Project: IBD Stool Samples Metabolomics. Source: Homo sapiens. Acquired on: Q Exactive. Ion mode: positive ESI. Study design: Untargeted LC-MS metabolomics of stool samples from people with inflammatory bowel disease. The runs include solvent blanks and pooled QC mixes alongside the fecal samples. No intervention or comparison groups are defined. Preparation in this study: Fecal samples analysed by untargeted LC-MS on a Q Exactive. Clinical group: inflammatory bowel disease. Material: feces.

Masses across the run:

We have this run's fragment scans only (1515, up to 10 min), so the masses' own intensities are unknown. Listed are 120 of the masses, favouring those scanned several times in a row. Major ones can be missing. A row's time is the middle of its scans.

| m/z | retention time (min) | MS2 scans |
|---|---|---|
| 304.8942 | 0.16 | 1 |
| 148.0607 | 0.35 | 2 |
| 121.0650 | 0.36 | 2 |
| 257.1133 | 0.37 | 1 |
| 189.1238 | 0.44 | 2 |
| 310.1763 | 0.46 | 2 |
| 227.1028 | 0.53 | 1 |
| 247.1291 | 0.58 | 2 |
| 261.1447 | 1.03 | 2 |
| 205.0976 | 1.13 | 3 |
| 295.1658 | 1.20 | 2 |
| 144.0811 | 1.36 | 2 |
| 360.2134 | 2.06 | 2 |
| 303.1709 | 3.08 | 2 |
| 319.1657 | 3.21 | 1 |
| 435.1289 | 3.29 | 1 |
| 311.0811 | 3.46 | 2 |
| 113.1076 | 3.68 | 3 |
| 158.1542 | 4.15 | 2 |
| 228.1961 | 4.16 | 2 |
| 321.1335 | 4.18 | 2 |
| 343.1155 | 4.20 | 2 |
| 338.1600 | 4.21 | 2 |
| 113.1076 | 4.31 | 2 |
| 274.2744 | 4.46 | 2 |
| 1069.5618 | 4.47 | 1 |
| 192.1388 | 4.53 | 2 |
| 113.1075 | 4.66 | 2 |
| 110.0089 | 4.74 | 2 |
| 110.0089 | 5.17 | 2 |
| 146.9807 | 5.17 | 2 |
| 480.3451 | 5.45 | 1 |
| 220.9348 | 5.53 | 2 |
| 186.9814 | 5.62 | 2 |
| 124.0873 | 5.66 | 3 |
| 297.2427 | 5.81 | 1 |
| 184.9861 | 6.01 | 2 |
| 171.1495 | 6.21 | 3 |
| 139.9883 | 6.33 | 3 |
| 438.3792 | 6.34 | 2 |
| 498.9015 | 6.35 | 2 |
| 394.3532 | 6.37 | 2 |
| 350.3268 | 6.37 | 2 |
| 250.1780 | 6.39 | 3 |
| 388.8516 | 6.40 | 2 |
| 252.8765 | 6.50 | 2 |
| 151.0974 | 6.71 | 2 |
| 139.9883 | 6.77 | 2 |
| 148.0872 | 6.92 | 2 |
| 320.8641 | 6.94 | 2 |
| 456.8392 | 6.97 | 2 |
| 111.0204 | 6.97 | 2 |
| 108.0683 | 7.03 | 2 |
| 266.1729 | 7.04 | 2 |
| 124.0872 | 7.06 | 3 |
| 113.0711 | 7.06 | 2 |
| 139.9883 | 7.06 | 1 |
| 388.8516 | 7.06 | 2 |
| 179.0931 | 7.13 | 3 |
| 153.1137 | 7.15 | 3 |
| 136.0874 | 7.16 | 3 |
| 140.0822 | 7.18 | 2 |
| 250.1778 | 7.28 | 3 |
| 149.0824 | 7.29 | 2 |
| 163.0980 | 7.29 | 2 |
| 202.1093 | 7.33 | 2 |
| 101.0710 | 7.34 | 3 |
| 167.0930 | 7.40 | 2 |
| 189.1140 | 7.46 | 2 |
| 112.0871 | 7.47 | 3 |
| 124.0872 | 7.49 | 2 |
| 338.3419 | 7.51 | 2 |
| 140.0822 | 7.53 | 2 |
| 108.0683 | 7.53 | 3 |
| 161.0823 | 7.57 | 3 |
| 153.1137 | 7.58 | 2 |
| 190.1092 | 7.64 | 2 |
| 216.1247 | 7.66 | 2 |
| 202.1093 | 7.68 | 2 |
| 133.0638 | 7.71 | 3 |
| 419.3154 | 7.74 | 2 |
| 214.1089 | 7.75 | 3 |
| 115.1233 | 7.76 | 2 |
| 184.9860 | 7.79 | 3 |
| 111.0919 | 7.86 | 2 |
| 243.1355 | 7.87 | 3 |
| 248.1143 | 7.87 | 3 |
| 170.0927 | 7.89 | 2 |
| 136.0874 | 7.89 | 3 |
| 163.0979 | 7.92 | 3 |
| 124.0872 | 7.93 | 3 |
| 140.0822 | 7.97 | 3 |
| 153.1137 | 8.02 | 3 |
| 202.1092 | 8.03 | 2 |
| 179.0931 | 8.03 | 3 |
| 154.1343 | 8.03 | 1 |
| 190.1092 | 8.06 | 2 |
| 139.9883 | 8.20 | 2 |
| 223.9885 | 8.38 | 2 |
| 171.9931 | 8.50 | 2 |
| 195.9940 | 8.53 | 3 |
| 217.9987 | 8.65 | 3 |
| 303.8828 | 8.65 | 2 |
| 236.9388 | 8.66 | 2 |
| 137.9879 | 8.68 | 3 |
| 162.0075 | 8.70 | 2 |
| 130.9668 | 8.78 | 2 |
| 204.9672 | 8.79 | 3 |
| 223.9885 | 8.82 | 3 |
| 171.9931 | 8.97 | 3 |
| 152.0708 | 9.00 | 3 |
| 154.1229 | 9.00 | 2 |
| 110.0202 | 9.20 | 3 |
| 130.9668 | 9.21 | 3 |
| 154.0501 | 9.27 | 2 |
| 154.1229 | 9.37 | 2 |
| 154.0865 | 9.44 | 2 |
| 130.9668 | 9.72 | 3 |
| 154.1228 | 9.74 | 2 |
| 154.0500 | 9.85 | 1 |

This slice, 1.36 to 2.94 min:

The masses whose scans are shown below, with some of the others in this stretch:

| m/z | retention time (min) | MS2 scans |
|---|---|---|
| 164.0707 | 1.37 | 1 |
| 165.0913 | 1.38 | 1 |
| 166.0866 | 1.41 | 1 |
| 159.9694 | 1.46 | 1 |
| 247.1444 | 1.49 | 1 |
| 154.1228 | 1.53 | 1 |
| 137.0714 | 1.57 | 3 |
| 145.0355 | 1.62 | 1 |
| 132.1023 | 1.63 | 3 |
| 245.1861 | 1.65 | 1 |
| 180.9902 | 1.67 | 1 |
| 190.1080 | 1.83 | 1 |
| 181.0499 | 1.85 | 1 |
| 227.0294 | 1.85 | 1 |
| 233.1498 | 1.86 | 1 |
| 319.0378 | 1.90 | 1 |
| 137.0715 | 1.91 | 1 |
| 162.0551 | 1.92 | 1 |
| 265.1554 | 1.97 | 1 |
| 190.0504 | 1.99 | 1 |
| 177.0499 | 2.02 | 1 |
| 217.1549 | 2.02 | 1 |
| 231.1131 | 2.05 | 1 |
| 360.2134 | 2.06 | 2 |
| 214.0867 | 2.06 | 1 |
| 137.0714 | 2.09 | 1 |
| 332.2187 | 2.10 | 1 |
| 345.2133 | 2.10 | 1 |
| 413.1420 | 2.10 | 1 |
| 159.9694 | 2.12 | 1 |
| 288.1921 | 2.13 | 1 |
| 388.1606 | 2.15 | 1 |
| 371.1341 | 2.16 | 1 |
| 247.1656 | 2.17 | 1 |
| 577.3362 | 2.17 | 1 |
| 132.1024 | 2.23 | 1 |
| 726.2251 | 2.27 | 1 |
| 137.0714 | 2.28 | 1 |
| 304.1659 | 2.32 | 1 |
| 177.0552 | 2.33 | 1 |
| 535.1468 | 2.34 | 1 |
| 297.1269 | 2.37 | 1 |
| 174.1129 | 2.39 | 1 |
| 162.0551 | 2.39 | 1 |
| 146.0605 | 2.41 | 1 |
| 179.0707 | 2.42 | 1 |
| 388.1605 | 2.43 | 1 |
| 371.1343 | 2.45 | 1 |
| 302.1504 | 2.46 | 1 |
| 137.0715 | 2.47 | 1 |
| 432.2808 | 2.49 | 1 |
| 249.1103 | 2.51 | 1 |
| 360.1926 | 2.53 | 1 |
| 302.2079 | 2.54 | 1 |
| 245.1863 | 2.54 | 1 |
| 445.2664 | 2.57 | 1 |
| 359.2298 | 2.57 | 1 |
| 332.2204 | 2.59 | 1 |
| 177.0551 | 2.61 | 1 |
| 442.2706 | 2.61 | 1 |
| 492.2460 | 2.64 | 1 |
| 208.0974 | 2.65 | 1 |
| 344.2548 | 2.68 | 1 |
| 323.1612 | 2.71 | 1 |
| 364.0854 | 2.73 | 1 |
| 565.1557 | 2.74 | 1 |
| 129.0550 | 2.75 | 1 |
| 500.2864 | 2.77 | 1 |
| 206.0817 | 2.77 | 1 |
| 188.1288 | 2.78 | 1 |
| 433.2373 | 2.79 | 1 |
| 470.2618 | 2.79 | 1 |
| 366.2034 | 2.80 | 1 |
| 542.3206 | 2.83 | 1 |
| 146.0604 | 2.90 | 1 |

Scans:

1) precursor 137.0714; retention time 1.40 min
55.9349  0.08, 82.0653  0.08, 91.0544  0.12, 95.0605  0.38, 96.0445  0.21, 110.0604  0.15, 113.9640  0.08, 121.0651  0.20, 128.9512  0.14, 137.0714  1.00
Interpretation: Ion formula C7H9N2O+; adduct and structure open. Confidence 0.91.
Annotated peaks: 82.0653 = C5H8N+ (loss of C2HNO); 95.0605 = C5H7N2+ (loss of C2H2O); 96.0445 = C5H6NO+ (loss of C2H3N); 110.0604 = C6H8NO+ (loss of HCN); 137.0714 = C7H9N2O+ precursor

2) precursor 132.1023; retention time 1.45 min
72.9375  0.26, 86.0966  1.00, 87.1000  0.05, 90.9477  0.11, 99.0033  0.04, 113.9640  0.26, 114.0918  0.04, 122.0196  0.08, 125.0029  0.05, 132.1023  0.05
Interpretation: Likely formula C6H13NO2 ([M+H]+, ion C6H14NO2+). Confidence 0.99. Likely class: Carboxylic acids and derivatives.
Annotated peaks: 86.0966 = C5H12N+ (loss of CH2O2); 132.1023 = C6H14NO2+ precursor
Ranked candidates for C6H13NO2 [M+H]+: Leucine, CC(C)CC(N)C(=O)O 0.29; Isoleucine, CCC(C)C(N)C(=O)O 0.12; Norleucine, CCCCC(N)C(=O)O 0.05; other 0.54

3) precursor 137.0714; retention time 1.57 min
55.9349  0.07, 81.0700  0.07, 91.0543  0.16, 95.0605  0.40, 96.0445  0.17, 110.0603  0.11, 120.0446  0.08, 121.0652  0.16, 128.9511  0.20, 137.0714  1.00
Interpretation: Ion formula C7H9N2O+; adduct and structure open. Confidence 0.91.
Annotated peaks: 81.0700 = C6H9+ (loss of CN2O); 95.0605 = C5H7N2+ (loss of C2H2O); 96.0445 = C5H6NO+ (loss of C2H3N); 110.0603 = C6H8NO+ (loss of HCN); 120.0446 = C7H6NO+ (loss of NH3); 137.0714 = C7H9N2O+ precursor

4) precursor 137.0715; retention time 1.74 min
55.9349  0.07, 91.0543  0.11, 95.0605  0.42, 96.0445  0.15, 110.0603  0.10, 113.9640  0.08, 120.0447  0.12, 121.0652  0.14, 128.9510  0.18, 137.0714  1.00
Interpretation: Ion formula C7H9N2O+; adduct and structure open. Confidence 0.91.
Annotated peaks: 95.0605 = C5H7N2+ (loss of C2H2O); 96.0445 = C5H6NO+ (loss of C2H3N); 110.0603 = C6H8NO+ (loss of HCN); 120.0447 = C7H6NO+ (loss of NH3); 137.0714 = C7H9N2O+ precursor

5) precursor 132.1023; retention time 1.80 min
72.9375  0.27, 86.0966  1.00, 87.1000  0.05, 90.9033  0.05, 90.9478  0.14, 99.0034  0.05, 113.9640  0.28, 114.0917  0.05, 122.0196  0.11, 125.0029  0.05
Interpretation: Likely formula C6H13NO2 ([M+H]+, ion C6H14NO2+). Confidence 0.99. Likely class: Carboxylic acids and derivatives.
Annotated peaks: 86.0966 = C5H12N+ (loss of CH2O2); 114.0917 = C6H12NO+ (loss of H2O)
Ranked candidates for C6H13NO2 [M+H]+: Leucine, CC(C)CC(N)C(=O)O 0.29; Isoleucine, CCC(C)C(N)C(=O)O 0.12; Norleucine, CCCCC(N)C(=O)O 0.05; other 0.54

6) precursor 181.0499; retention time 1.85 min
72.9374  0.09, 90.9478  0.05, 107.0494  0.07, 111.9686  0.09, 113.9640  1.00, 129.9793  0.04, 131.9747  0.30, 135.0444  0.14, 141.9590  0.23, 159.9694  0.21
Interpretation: Ion formula C9H9O4+; adduct and structure open. A better scan would help confirm this. Some main peaks are unassigned, so the spectrum may be mixed.

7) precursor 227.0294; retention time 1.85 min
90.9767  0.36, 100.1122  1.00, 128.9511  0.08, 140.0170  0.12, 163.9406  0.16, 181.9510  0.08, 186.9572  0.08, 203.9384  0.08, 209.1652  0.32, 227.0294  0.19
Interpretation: Not annotated.

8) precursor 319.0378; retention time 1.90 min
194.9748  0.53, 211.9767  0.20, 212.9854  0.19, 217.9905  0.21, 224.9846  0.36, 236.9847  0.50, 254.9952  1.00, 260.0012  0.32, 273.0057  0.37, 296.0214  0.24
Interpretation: Probably not a sample metabolite as such: iron adduct ion, FeC13H15N2O4+. Confidence 0.82.

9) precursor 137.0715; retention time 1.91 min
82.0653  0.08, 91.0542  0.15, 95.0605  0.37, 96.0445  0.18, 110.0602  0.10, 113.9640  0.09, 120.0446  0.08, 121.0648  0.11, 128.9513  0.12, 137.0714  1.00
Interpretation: Ion formula C7H9N2O+; adduct and structure open. Confidence 0.91.
Annotated peaks: 82.0653 = C5H8N+ (loss of C2HNO); 95.0605 = C5H7N2+ (loss of C2H2O); 96.0445 = C5H6NO+ (loss of C2H3N); 110.0602 = C6H8NO+ (loss of HCN); 120.0446 = C7H6NO+ (loss of NH3); 137.0714 = C7H9N2O+ precursor

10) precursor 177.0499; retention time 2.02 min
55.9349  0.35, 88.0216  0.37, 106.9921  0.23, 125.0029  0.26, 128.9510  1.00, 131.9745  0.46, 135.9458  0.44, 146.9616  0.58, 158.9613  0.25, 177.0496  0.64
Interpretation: Not annotated.

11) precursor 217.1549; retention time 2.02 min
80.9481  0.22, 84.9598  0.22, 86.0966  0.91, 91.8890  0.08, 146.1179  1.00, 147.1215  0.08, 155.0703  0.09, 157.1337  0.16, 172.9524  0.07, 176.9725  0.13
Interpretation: Likely formula C10H20N2O3 ([M+H]+, ion C10H21N2O3+). Confidence 0.92. Likely class: Carboxylic acids and derivatives. A better scan would help confirm this.
Annotated peaks: 86.0966 = C5H12N+; 146.1179 = C7H16NO2+ (loss of C3H5NO); 157.1337 = C8H17N2O+ (loss of C2H4O2)

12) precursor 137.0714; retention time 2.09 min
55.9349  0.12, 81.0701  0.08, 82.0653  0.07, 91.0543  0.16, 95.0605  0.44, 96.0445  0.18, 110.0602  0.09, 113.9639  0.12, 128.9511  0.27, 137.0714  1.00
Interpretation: Ion formula C7H9N2O+; adduct and structure open. Confidence 0.91.
Annotated peaks: 81.0701 = C6H9+ (loss of CN2O); 82.0653 = C5H8N+ (loss of C2HNO); 95.0605 = C5H7N2+ (loss of C2H2O); 96.0445 = C5H6NO+ (loss of C2H3N); 110.0602 = C6H8NO+ (loss of HCN); 137.0714 = C7H9N2O+ precursor

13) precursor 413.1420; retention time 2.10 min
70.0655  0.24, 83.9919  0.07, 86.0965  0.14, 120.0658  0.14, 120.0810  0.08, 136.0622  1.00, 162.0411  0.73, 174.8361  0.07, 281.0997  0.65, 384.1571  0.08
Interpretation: Likely N6-Threonylcarbamoyladenosine, CC(O)C(NC(=O)Nc1ncnc2c1ncn2C1OC(CO)C(O)C1O)C(=O)O (C15H20N6O8, [M+H]+). Confidence 0.73. Likely class: Purine nucleosides.
Annotated peaks: 70.0655 = C4H8N+; 86.0965 = C5H12N+; 120.0658 = C4H10NO3+ from *NC(C(=O)O)C(C)O; 120.0810 = C8H10N+; 136.0622 = C5H6N5+ protonated adenine; 162.0411 = C6H4N5O+; 281.0997 = C10H13N6O4+ from *n1cnc2c(NC(=O)NC(C(=O)O)C(C)O)ncnc21
Ranked candidates for C15H20N6O8 [M+H]+: N6-Threonylcarbamoyladenosine, CC(O)C(NC(=O)Nc1ncnc2c1ncn2C1OC(CO)C(O)C1O)C(=O)O 0.73; other 0.27

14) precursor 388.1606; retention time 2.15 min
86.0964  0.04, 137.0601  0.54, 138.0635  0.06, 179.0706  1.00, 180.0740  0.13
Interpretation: Likely formula C17H22O9 ([M+NH4]+, ion C17H26NO9+). Confidence 0.99. Likely class: Organooxygen compounds.
Annotated peaks: 137.0601 = C8H9O2+; 179.0706 = C10H11O3+

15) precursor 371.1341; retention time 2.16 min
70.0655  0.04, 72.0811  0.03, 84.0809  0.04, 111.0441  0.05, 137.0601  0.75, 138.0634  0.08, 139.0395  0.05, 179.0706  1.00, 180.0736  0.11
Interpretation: Appears at about the same time as scan 14, and the two masses fit one molecule, C17H22O9, as [M+NH4]+ there and [M+H]+ here. That would make the ion C17H23O9+.
Annotated peaks: 111.0441 = C6H7O2+; 137.0601 = C8H9O2+; 139.0395 = C7H7O3+; 179.0706 = C10H11O3+

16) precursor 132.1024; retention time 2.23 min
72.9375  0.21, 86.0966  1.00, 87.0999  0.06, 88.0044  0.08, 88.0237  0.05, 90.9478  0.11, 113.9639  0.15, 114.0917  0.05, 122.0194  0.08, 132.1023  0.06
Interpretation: Likely formula C6H13NO2 ([M+H]+, ion C6H14NO2+). Confidence 0.98. Likely class: Carboxylic acids and derivatives.
Annotated peaks: 86.0966 = C5H12N+ (loss of CH2O2); 114.0917 = C6H12NO+ (loss of H2O); 132.1023 = C6H14NO2+ precursor
Ranked candidates for C6H13NO2 [M+H]+: Leucine, CC(C)CC(N)C(=O)O 0.29; Isoleucine, CCC(C)C(N)C(=O)O 0.12; Norleucine, CCCCC(N)C(=O)O 0.05; other 0.54

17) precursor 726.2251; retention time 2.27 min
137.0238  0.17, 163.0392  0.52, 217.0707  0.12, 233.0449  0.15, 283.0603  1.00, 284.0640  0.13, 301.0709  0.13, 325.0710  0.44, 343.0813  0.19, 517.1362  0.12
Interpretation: Ion formula probably C32H40NO18+. Confidence 0.62.
Annotated peaks: 137.0238 = C7H5O3+; 163.0392 = C9H7O3+; 217.0707 = C9H13O6+; 233.0449 = C12H9O5+; 283.0603 = C16H11O5+; 301.0709 = C16H13O6+; 325.0710 = C18H13O6+; 343.0813 = C18H15O7+; 517.1362 = C25H25O12+

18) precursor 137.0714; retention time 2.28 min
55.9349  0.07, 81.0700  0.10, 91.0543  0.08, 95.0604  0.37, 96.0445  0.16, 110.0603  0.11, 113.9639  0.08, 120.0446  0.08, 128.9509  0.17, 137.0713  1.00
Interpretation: Ion formula C7H9N2O+; adduct and structure open. Confidence 0.91.
Annotated peaks: 81.0700 = C6H9+ (loss of CN2O); 95.0604 = C5H7N2+ (loss of C2H2O); 96.0445 = C5H6NO+ (loss of C2H3N); 110.0603 = C6H8NO+ (loss of HCN); 120.0446 = C7H6NO+ (loss of NH3); 137.0713 = C7H9N2O+ precursor

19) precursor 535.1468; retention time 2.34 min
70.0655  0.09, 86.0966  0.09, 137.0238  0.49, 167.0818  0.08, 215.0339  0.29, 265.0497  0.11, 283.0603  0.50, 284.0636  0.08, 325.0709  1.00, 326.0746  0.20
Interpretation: Ion formula probably C25H27O13+. A better scan would help confirm this. Confidence 0.71.
Annotated peaks: 137.0238 = C7H5O3+; 215.0339 = C12H7O4+; 265.0497 = C16H9O4+; 283.0603 = C16H11O5+; 325.0709 = C18H13O6+

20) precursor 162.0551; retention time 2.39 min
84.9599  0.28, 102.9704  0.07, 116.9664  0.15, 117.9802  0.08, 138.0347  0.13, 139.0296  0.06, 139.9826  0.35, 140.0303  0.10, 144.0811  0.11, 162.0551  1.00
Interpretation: Ion formula probably C9H8NO2+. Some main peaks are unassigned, so the spectrum may be mixed.

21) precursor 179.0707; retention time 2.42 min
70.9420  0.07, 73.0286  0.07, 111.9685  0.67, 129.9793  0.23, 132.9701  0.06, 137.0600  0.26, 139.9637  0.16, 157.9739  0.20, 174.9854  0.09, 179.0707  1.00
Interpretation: Ion formula C10H11O3+; adduct and structure open. Possibly formed in the source.

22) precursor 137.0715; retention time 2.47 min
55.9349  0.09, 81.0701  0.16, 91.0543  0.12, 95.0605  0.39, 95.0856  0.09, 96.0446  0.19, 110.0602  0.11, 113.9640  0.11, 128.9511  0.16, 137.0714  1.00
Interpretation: Ion formula C7H9N2O+; adduct and structure open. Confidence 0.91.
Annotated peaks: 81.0701 = C6H9+ (loss of CN2O); 95.0605 = C5H7N2+ (loss of C2H2O); 96.0446 = C5H6NO+ (loss of C2H3N); 110.0602 = C6H8NO+ (loss of HCN); 137.0714 = C7H9N2O+ precursor

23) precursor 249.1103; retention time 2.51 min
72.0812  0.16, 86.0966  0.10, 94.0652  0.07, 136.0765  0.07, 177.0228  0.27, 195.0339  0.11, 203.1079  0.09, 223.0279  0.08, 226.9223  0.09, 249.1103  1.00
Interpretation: Small ions: 94.0652 C6H8N+, 86.0966 C5H12N+, 72.0812 C4H10N+. Possible markers: 86.0966 (leucine or isoleucine immonium).

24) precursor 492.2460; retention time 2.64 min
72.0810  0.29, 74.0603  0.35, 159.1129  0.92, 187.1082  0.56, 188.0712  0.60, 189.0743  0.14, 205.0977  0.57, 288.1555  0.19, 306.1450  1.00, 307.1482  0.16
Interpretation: Likely formula C23H33N5O7 ([M+H]+, ion C23H34N5O7+). Confidence 0.98.
Annotated peaks: 72.0810 = C4H10N+; 74.0603 = C3H8NO+; 159.1129 = C7H15N2O2+; 187.1082 = C8H15N2O3+; 188.0712 = C11H10NO2+; 205.0977 = C11H13N2O2+; 288.1555 = C12H22N3O5+; 306.1450 = C15H20N3O4+
Ranked candidates for C23H33N5O7 [M+H]+: CC(C)C(NC(=O)C(N)CO)C(=O)NC(C(=O)NC(Cc1c[nH]c2ccccc12)C(=O)O)C(C)O (in silico) 0.21; other 0.79

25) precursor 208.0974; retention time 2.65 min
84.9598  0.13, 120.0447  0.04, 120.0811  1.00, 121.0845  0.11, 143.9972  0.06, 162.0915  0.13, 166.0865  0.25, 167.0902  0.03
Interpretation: Tentative: N-acetylphenylalanine (C11H13NO3, [M+H]+), CC(=O)NC(Cc1ccccc1)C(=O)O, or a close isomer. (Carboxylic acids and derivatives).
Annotated peaks: 120.0811 = C8H10N+ (loss of C3H4O3); 162.0915 = C10H12NO+ (loss of CH2O2); 166.0865 = C9H12NO2+ (loss of C2H2O)

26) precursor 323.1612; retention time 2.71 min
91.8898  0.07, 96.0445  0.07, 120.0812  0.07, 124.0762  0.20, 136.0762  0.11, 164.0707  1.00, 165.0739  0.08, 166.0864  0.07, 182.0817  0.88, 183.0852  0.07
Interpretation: Ion formula probably C16H23N2O5+. Confidence 0.51.
Annotated peaks: 96.0445 = C5H6NO+; 120.0812 = C8H10N+; 124.0762 = C7H10NO+; 136.0762 = C8H10NO+; 164.0707 = C9H10NO2+; 166.0864 = C9H12NO2+; 182.0817 = C9H12NO3+

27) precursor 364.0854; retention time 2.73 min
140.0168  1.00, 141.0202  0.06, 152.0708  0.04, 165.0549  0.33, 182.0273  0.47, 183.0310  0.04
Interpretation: Likely formula C17H17NO6S ([M+H]+, ion C17H18NO6S+). Confidence 0.96.
Annotated peaks: 140.0168 = C6H6NOS+; 152.0708 = C8H10NO2+; 165.0549 = C9H9O3+; 182.0273 = C8H8NO2S+

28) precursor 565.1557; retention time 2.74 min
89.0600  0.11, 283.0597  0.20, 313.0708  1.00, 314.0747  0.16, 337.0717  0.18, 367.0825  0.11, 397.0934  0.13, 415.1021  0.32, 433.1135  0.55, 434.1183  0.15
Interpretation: Likely formula C26H28O14 ([M+H]+, ion C26H29O14+). Confidence 0.95.
Annotated peaks: 89.0600 = C4H9O2+; 283.0597 = C16H11O5+; 313.0708 = C17H13O6+; 337.0717 = C19H13O6+; 367.0825 = C20H15O7+; 397.0934 = C21H17O8+; 415.1021 = C21H19O9+; 433.1135 = C21H21O10+
Ranked candidates for C26H28O14 [M+H]+: O=c1cc(-c2ccc(O)cc2)oc2c(C3OC(CO)C(O)C(O)C3OC3OCC(O)C(O)C3O)c(O)cc(O)c12 0.34; Isovitexin 2''-O-arabinoside, O=c1cc(-c2ccc(O)cc2)oc2cc(O)c(C3OC(CO)C(O)C(O)C3OC3OCC(O)C(O)C3O)c(O)c12 0.13; other 0.53

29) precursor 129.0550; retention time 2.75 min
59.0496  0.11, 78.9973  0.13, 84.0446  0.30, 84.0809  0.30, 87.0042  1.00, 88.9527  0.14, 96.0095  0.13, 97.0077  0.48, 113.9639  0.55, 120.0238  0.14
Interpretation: Small ions: 84.0446 C4H6NO+, 59.0496 C3H7O+. Possible markers: 84.0446 (glutamate or glutamine fragment).

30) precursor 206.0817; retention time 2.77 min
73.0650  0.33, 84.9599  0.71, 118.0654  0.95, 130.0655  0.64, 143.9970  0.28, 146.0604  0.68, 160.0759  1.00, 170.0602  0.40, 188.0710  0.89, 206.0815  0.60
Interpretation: Formula C11H11NO3, ion [M+H]+. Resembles Indolelactic acid (O=C(O)C(O)Cc1c[nH]c2ccccc12) but not peak for peak; possibly an isomer. Class: Organoheterocyclic compounds / Indoles and derivatives.
Annotated peaks: 118.0654 = C8H8N+ (loss of C3H4O3); 130.0655 = C9H8N+ (loss of C2H4O3); 146.0604 = C9H8NO+ (loss of C2H4O2); 160.0759 = C10H10NO+ (loss of CH2O2); 170.0602 = C11H8NO+ (loss of 2 H2O); 188.0710 = C11H10NO2+ (loss of H2O); 206.0815 = C11H12NO3+ precursor

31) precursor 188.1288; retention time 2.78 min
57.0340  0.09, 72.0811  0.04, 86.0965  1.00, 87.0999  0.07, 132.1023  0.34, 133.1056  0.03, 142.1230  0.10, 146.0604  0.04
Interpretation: Likely formula C9H17NO3 ([M+H]+, ion C9H18NO3+). Confidence 0.97. Likely class: Carboxylic acids and derivatives.
Annotated peaks: 57.0340 = C3H5O+; 72.0811 = C4H10N+; 86.0965 = C5H12N+; 132.1023 = C6H14NO2+ (loss of C3H4O); 142.1230 = C8H16NO+ (loss of CH2O2)
Ranked candidates for C9H17NO3 [M+H]+: 4-methyl-2-(propanoylamino)pentanoic acid, CCC(=O)NC(CC(C)C)C(=O)O 0.21; other 0.79

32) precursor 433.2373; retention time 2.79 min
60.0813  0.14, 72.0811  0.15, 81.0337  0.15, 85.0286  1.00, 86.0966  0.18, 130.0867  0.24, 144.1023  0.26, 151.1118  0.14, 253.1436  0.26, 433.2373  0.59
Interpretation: Likely formula C20H36N2O6S ([M+H]+, ion C20H37N2O6S+). Confidence 0.91.
Annotated peaks: 60.0813 = C3H10N+; 72.0811 = C4H10N+; 81.0337 = C5H5O+; 85.0286 = C4H5O2+; 86.0966 = C5H12N+; 130.0867 = C6H12NO2+; 144.1023 = C7H14NO2+; 151.1118 = C10H15O+; 253.1436 = C14H21O4+; 433.2373 = C20H37N2O6S+ precursor
Ranked candidates for C20H36N2O6S [M+H]+: CCCCCC=CC(CC(=O)OC(CC(=O)[O-])C[N+](C)(C)C)SCC(N)C(=O)O (in silico) 0.14; CCCCCC=CC(CC(=O)OC(CCC(=O)[O-])[N+](C)(C)C)SCC(N)C(=O)O (in silico) 0.03; other 0.83

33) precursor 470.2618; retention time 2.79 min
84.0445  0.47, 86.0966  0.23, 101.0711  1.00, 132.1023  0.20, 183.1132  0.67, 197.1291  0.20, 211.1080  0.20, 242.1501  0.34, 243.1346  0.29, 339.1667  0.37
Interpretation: Likely formula C21H35N5O7 ([M+H]+, ion C21H36N5O7+). Confidence 0.95. Likely class: Polypeptides.
Annotated peaks: 84.0445 = C4H6NO+; 86.0966 = C5H12N+; 101.0711 = C4H9N2O+; 132.1023 = C6H14NO2+; 183.1132 = C9H15N2O2+; 197.1291 = C10H17N2O2+; 211.1080 = C10H15N2O3+; 242.1501 = C11H20N3O3+; 243.1346 = C11H19N2O4+; 339.1667 = C15H23N4O5+

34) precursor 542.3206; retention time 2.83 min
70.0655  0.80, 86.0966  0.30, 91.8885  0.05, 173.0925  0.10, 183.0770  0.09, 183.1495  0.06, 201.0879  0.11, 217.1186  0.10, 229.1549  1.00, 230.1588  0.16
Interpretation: Likely formula C25H43N5O8 ([M+H]+, ion C25H44N5O8+). Confidence 0.81.
Annotated peaks: 70.0655 = C4H8N+; 86.0966 = C5H12N+; 173.0925 = C7H13N2O3+; 183.0770 = C8H11N2O3+; 183.1495 = C10H19N2O+; 201.0879 = C8H13N2O4+; 217.1186 = C9H17N2O4+; 229.1549 = C11H21N2O3+

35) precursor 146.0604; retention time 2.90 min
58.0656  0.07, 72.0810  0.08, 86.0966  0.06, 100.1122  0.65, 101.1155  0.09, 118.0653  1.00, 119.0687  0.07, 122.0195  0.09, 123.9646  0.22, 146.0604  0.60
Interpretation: Ion formula C9H8NO+; adduct and structure open. Confidence 1.00. Likely class: Indoles and derivatives.
Annotated peaks: 118.0653 = C8H8N+ (loss of CO); 146.0604 = C9H8NO+ precursor

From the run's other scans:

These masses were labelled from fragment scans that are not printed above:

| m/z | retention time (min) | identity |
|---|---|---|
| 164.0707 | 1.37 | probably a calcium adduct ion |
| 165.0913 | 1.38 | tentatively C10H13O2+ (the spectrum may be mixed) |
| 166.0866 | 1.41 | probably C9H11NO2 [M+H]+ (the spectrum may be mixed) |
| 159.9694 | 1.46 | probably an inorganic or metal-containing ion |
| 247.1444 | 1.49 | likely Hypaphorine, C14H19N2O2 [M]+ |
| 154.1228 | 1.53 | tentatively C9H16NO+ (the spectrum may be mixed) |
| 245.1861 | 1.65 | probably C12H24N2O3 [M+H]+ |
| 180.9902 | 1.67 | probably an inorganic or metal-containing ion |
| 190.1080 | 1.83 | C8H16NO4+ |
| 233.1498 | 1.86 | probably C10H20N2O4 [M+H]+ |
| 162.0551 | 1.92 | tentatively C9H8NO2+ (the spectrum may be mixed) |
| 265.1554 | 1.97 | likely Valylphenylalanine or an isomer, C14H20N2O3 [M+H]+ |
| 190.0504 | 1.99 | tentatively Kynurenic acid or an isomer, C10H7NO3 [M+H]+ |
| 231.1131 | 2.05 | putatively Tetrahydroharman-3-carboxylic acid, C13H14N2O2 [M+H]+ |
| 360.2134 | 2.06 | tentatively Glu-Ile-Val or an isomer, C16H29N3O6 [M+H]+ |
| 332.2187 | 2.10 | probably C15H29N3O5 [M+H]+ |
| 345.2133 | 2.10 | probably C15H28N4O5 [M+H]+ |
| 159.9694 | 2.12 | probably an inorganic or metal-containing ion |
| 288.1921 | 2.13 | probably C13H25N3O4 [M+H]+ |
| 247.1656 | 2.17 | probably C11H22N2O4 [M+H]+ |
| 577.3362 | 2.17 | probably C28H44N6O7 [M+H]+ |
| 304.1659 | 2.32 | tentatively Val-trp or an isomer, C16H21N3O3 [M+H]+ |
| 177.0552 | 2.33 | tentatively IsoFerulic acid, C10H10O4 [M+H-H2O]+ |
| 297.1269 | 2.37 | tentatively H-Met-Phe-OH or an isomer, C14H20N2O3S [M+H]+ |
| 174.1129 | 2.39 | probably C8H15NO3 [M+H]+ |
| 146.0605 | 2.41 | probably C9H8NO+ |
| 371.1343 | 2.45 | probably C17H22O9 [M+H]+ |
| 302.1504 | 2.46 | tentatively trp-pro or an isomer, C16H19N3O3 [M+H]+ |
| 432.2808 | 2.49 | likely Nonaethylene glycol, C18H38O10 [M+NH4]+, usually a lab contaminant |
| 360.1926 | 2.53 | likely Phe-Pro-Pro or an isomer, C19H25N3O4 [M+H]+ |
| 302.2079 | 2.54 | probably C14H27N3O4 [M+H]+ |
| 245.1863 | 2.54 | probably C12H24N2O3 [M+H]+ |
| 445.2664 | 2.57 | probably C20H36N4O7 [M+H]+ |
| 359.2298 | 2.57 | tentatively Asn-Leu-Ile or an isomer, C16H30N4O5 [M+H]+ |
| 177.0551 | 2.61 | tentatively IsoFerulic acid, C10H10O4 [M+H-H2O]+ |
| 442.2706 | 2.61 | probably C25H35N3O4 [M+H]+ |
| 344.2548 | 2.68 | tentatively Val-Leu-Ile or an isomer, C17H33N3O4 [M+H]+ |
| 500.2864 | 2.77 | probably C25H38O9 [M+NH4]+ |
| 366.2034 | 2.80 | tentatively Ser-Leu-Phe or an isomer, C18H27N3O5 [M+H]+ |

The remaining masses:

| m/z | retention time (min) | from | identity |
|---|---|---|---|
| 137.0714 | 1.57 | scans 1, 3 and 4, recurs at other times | C7H9N2O+ (perhaps background, or a peak's tail) |
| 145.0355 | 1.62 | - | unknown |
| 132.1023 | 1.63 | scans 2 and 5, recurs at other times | probably C6H13NO2 [M+H]+ (perhaps background, or a peak's tail) |
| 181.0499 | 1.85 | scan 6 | probably C9H9O4+ (the spectrum may be mixed) |
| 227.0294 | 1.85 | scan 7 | unknown |
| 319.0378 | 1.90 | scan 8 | probably an iron adduct ion |
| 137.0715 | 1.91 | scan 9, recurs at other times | C7H9N2O+ (perhaps background, or a peak's tail) |
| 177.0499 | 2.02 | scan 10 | unknown |
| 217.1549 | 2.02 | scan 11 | probably C10H20N2O3 [M+H]+ |
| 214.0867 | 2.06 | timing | probably [M+H-NH3]+ of the molecule that gives 231.1131 (putatively Tetrahydroharman-3-carboxylic acid) |
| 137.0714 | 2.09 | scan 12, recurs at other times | C7H9N2O+ (perhaps background, or a peak's tail) |
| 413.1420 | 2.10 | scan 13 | likely N6-Threonylcarbamoyladenosine, C15H20N6O8 [M+H]+ |
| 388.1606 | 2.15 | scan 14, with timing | probably [M+NH4]+ of the molecule that gives 371.1341 (C17H22O9) |
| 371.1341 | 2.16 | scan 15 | probably C17H22O9 [M+H]+ |
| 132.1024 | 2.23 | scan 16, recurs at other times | probably C6H13NO2 [M+H]+ (perhaps background, or a peak's tail) |
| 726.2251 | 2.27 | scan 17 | tentatively C32H40NO18+ |
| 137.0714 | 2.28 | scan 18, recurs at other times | C7H9N2O+ (perhaps background, or a peak's tail) |
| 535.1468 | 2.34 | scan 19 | tentatively C25H27O13+ |
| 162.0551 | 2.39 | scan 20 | tentatively C9H8NO2+ (the spectrum may be mixed) |
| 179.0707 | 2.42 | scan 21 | probably C10H11O3+ |
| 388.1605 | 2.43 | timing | probably [M+NH4]+ of the molecule that gives 371.1343 (C17H22O9) |
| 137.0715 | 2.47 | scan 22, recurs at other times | C7H9N2O+ (perhaps background, or a peak's tail) |
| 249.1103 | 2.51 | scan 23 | unknown |
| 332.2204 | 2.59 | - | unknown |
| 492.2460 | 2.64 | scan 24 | probably C23H33N5O7 [M+H]+ |
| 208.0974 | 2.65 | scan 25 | tentatively N-acetylphenylalanine or an isomer, C11H13NO3 [M+H]+ |
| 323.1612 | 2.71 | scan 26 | tentatively C16H23N2O5+ |
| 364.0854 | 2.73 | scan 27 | probably C17H17NO6S [M+H]+ |
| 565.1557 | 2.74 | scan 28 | probably C26H28O14 [M+H]+ |
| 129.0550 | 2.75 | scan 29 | unknown |
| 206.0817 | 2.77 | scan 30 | tentatively Indolelactic acid or an isomer, C11H11NO3 [M+H]+ |
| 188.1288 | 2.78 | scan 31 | probably C9H17NO3 [M+H]+ |
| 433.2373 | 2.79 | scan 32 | probably C20H36N2O6S [M+H]+ |
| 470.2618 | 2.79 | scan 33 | probably C21H35N5O7 [M+H]+ |
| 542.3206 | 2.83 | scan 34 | probably C25H43N5O8 [M+H]+ |
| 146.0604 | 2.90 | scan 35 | C9H8NO+ |

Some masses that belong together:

- At 2.05 min, 2 masses probably come from one molecule, putatively Tetrahydroharman-3-carboxylic acid (C13H14N2O2): 231.1131 [M+H]+ and 214.0867 [M+H-NH3]+.
- At 2.16 min, 2 masses probably come from one molecule, C17H22O9: 371.1341 [M+H]+ and 388.1606 [M+NH4]+.
- At 2.45 min, 2 masses probably come from one molecule, C17H22O9: 371.1343 [M+H]+ and 388.1605 [M+NH4]+.